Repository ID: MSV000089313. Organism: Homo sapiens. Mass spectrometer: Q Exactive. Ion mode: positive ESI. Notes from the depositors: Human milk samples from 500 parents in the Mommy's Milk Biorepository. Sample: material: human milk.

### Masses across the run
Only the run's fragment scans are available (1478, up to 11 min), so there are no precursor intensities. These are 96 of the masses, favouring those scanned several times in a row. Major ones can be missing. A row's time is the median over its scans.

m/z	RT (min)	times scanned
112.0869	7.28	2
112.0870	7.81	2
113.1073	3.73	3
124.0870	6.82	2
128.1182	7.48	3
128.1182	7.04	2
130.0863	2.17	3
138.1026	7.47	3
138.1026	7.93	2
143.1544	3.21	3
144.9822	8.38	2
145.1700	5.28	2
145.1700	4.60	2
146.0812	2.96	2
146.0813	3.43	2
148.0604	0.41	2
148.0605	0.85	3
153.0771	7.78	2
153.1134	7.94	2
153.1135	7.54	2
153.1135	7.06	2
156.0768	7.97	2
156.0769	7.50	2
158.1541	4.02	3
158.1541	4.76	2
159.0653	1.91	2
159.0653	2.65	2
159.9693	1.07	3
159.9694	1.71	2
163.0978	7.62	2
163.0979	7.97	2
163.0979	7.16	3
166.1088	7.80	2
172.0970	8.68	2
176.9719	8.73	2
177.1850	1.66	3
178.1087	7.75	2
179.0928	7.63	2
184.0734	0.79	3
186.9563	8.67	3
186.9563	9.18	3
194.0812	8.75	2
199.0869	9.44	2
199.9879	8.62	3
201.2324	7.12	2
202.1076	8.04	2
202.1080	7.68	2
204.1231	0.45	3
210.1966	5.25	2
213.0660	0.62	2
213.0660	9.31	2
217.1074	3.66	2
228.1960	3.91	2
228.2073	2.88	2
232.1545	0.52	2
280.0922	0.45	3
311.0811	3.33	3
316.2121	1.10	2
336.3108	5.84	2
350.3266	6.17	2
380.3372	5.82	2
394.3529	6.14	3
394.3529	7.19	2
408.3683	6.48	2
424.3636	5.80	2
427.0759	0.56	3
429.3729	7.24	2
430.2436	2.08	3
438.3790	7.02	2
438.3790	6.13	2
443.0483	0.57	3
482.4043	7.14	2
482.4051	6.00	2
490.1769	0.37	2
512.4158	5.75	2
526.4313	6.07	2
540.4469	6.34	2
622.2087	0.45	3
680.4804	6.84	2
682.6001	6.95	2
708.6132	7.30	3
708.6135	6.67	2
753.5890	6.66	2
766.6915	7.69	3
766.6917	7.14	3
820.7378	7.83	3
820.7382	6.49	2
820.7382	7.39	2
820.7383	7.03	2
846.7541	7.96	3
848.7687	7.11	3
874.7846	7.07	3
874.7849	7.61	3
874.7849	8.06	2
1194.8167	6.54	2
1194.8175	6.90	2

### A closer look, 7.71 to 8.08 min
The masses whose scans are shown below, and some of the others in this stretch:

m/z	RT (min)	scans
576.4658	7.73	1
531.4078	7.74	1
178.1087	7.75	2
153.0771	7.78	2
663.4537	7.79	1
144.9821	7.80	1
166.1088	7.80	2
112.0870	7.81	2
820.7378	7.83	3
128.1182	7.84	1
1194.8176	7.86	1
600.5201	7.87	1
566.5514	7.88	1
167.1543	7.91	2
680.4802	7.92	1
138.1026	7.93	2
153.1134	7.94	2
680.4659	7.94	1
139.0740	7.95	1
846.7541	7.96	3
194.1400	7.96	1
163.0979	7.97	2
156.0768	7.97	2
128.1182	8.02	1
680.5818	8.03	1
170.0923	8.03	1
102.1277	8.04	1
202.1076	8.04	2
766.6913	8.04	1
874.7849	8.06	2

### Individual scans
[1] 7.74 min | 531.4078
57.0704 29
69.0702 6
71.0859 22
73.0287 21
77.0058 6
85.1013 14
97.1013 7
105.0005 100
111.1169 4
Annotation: [M+H]+ of C30H58O5S; probably CCCCCCCCCCCCOC(=O)CCSCCC(=O)OCCCCCCC(O)CCCCC or a near isomer. Estimated probability 0.87.
Peak assignments: 57.0704: C4H9+ | 69.0702: C5H9+ | 71.0859: C5H11+ | 73.0287: C3H5O2+ | 77.0058: C2H5OS+ | 85.1013: C6H13+ | 97.1013: C7H13+ | 105.0005: C3H5O2S+ | 111.1169: C8H15+

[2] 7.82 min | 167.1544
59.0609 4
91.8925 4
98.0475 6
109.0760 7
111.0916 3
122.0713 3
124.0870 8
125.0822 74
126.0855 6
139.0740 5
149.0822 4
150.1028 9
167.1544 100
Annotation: Ion formula probably C10H19N2+. This ion alone may not settle the call.

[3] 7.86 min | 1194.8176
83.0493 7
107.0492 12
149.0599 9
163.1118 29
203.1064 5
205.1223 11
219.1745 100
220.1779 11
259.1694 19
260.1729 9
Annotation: [M+NH4]+ of C73H108O12; a weak lead is Antioxidant 1010, CC(C)(C)c1cc(CCC(=O)OCC(COC(=O)CCc2cc(C(C)(C)C)c(O)c(C(C)(C)C)c2)(COC(=O)CCc2cc(C(C)(C)C)c(O)c(C(C)(C)C)c2)COC(=O)CCc2cc(C(C)(C)C)c(O)c(C(C)(C)C)c2)cc(C(C)(C)C)c1O or something close to it. Estimated probability 0.68.
Ranked candidates for C73H108O12 [M+NH4]+: 46% Antioxidant 1010, CC(C)(C)c1cc(CCC(=O)OCC(COC(=O)CCc2cc(C(C)(C)C)c(O)c(C(C)(C)C)c2)(COC(=O)CCc2cc(C(C)(C)C)c(O)c(C(C)(C)C)c2)COC(=O)CCc2cc(C(C)(C)C)c(O)c(C(C)(C)C)c2)cc(C(C)(C)C)c1O | 54% something else
Peak assignments: 83.0493: C5H7O+ | 107.0492: C7H7O+ | 149.0599: C9H9O2+ | 163.1118: C11H15O+ | 203.1064: C13H15O2+ | 205.1223: C13H17O2+ | 219.1745: C15H23O+ | 259.1694: C17H23O2+

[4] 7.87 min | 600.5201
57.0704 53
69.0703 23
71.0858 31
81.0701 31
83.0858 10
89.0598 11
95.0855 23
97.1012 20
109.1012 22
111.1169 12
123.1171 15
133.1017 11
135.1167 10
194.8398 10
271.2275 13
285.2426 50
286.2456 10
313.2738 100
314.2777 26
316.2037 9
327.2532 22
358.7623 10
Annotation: Likely formula C35H66O6 ([M+NH4]+, ion C35H70NO6+). Estimated probability 0.90. Likely class: Glycerolipids.
Peak assignments: 57.0704: C4H9+ | 69.0703: C5H9+ | 71.0858: C5H11+ | 81.0701: C6H9+ | 83.0858: C6H11+ | 95.0855: C7H11+ | 97.1012: C7H13+ | 109.1012: C8H13+ | 111.1169: C8H15+ | 123.1171: C9H15+ | 133.1017: C10H13+ | 135.1167: C10H15+ | 271.2275: C16H31O3+ | 285.2426: C17H33O3+ | 313.2738: C19H37O3+ | 327.2532: C19H35O4+

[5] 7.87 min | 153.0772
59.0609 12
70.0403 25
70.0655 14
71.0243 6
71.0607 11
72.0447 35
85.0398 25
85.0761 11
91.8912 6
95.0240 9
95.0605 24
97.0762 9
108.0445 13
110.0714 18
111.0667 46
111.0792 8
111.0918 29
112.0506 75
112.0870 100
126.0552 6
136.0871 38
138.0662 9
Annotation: Ion formula probably C6H9N4O+. Estimated probability 0.85.
Peak assignments: 59.0609: C2H7N2+ (loss of C4H2N2O) | 70.0655: C4H8N+ (loss of C2HN3O) | 71.0243: C2H3N2O+ (loss of C4H6N2) | 71.0607: C3H7N2+ (loss of C3H2N2O) | 72.0447: C3H6NO+ (loss of C3H3N3) | 85.0398: C3H5N2O+ (loss of C3H4N2) | 85.0761: C4H9N2+ (loss of C2N2O) | 95.0240: C4H3N2O+ (loss of C2H6N2) | 95.0605: C5H7N2+ (loss of CH2N2O) | 97.0762: C5H9N2+ (loss of CN2O) | 110.0714: C5H8N3+ (loss of HNCO) | 111.0667: C4H7N4+ (loss of C2H2O) | 112.0506: C4H6N3O+ (loss of C2H3N)

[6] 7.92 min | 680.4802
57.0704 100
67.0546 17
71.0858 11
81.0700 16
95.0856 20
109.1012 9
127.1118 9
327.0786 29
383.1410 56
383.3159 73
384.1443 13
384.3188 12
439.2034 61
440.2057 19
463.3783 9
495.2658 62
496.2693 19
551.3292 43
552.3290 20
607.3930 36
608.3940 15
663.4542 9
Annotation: Likely formula C42H63O4P ([M+NH4]+, ion C42H67NO4P+). Estimated probability 0.94.
Peak assignments: 57.0704: C4H9+ | 67.0546: C5H7+ | 71.0858: C5H11+ | 81.0700: C6H9+ | 95.0856: C7H11+ | 109.1012: C8H13+ | 127.1118: C8H15O+ | 327.0786: C18H16O4P+ | 383.1410: C22H24O4P+ | 439.2034: C26H32O4P+ | 495.2658: C30H40O4P+ | 551.3292: C34H48O4P+ | 607.3930: C38H56O4P+ (loss of C4H11N) | 663.4542: C42H64O4P+ (loss of NH3)

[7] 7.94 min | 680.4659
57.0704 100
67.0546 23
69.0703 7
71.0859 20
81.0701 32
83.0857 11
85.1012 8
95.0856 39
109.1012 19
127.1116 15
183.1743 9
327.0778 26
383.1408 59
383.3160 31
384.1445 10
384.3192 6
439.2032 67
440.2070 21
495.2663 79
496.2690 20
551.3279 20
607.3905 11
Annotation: Fragments with one fitting formula: 127.1116 C8H15O+, 109.1012 C8H13+, 95.0856 C7H11+, 85.1012 C6H13+, 83.0857 C6H11+, 81.0701 C6H9+, 71.0859 C5H11+, 69.0703 C5H9+, 67.0546 C5H7+, 57.0704 C4H9+.

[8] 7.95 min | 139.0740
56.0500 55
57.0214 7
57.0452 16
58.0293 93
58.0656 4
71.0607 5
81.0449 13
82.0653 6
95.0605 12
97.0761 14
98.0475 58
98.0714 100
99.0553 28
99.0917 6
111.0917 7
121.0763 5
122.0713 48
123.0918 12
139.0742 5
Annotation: Fragments with one fitting formula: 122.0713 C6H8N3+, 99.0553 C4H7N2O+, 98.0714 C4H8N3+, 97.0761 C5H9N2+, 95.0605 C5H7N2+, 82.0653 C5H8N+, 81.0449 C4H5N2+, 71.0607 C3H7N2+.

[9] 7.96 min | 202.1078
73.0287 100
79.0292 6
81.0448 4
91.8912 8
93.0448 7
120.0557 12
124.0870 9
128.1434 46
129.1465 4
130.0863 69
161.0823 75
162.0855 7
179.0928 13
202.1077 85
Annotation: The ion is C9H16NO4+. A better scan would help confirm this. Estimated probability 0.98.
Peak assignments: 73.0287: C3H5O2+ | 130.0863: C6H12NO2+ (loss of C3H4O2) | 202.1077: C9H16NO4+ precursor

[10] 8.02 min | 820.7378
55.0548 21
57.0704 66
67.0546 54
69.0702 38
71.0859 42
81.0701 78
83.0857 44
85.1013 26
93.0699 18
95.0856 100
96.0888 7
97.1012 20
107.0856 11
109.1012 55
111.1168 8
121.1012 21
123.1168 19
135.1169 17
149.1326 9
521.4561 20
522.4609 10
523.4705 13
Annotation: Likely formula C51H94O6 ([M+NH4]+, ion C51H98NO6+). Estimated probability 0.78.
Peak assignments: 55.0548: C4H7+ | 57.0704: C4H9+ | 67.0546: C5H7+ | 69.0702: C5H9+ | 71.0859: C5H11+ | 81.0701: C6H9+ | 83.0857: C6H11+ | 85.1013: C6H13+ | 93.0699: C7H9+ | 95.0856: C7H11+ | 97.1012: C7H13+ | 107.0856: C8H11+ | 109.1012: C8H13+ | 111.1168: C8H15+ | 121.1012: C9H13+ | 123.1168: C9H15+ | 135.1169: C10H15+ | 149.1326: C11H17+ | 521.4561: C33H61O4+

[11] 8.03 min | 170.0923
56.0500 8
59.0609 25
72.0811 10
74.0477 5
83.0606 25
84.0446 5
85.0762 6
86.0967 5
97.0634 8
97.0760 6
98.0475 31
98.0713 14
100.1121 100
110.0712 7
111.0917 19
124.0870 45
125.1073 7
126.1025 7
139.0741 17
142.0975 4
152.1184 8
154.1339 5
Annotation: Likely formula C7H11N3O2 ([M+H]+, ion C7H12N3O2+). Estimated probability 0.79.
Peak assignments: 56.0500: C3H6N+ | 59.0609: C2H7N2+ | 72.0811: C4H10N+ (loss of C3H2N2O2) | 83.0606: C4H7N2+ (loss of C3H5NO2) | 84.0446: C4H6NO+ (loss of C3H6N2O) | 85.0762: C4H9N2+ (loss of C3H3NO2) | 86.0967: C5H12N+ (loss of C2N2O2) | 97.0760: C5H9N2+ (loss of C2H3NO2) | 98.0713: C4H8N3+ (loss of C3H4O2) | 110.0712: C5H8N3+ (loss of C2H4O2) | 111.0917: C6H11N2+ (loss of CHNO2) | 124.0870: C6H10N3+ (loss of CH2O2) | 126.1025: C6H12N3+ (loss of CO2) | 139.0741: C6H9N3O+• | 142.0975: C6H12N3O+ (loss of CO)

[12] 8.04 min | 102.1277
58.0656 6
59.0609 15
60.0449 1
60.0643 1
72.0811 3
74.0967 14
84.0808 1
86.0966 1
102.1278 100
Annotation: The ion is C6H16N+. Estimated probability 1.00.
Peak assignments: 58.0656: C3H8N+ (loss of C3H8) | 72.0811: C4H10N+ (loss of C2H6) | 74.0967: C4H12N+ (loss of C2H4) | 86.0966: C5H12N+ (loss of CH4) | 102.1278: C6H16N+ precursor

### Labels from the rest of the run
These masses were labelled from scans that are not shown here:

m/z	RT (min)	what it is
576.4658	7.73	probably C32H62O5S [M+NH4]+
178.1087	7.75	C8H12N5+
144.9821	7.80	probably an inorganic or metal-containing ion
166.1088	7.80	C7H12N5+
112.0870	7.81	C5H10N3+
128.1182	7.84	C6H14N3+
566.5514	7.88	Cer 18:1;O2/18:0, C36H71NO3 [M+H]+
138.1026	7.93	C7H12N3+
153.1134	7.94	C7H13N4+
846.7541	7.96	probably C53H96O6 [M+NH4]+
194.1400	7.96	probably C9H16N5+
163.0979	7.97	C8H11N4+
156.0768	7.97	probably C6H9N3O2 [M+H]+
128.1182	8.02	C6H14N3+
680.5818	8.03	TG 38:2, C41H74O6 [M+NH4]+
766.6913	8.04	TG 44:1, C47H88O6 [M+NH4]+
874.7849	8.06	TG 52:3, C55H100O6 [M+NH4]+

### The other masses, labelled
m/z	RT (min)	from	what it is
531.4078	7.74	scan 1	likely CCCCCCCCCCCCOC(=O)CCSCCC(=O)OCCCCCCC(O)CCCCC or an isomer, C30H58O5S [M+H]+, usually a lab contaminant
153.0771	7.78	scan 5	tentatively C6H9N4O+
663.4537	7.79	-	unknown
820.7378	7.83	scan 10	probably C51H94O6 [M+NH4]+
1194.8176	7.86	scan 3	tentatively Antioxidant 1010 or an isomer, C73H108O12 [M+NH4]+, usually a lab contaminant
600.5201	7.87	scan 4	probably C35H66O6 [M+NH4]+
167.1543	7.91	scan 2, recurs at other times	tentatively C10H19N2+ (perhaps background, or a peak's tail)
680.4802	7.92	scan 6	probably C42H63O4P [M+NH4]+
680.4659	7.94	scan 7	unknown
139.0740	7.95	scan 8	unknown
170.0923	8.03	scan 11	probably C7H11N3O2 [M+H]+
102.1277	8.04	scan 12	C6H16N+
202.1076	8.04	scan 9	probably C9H16NO4+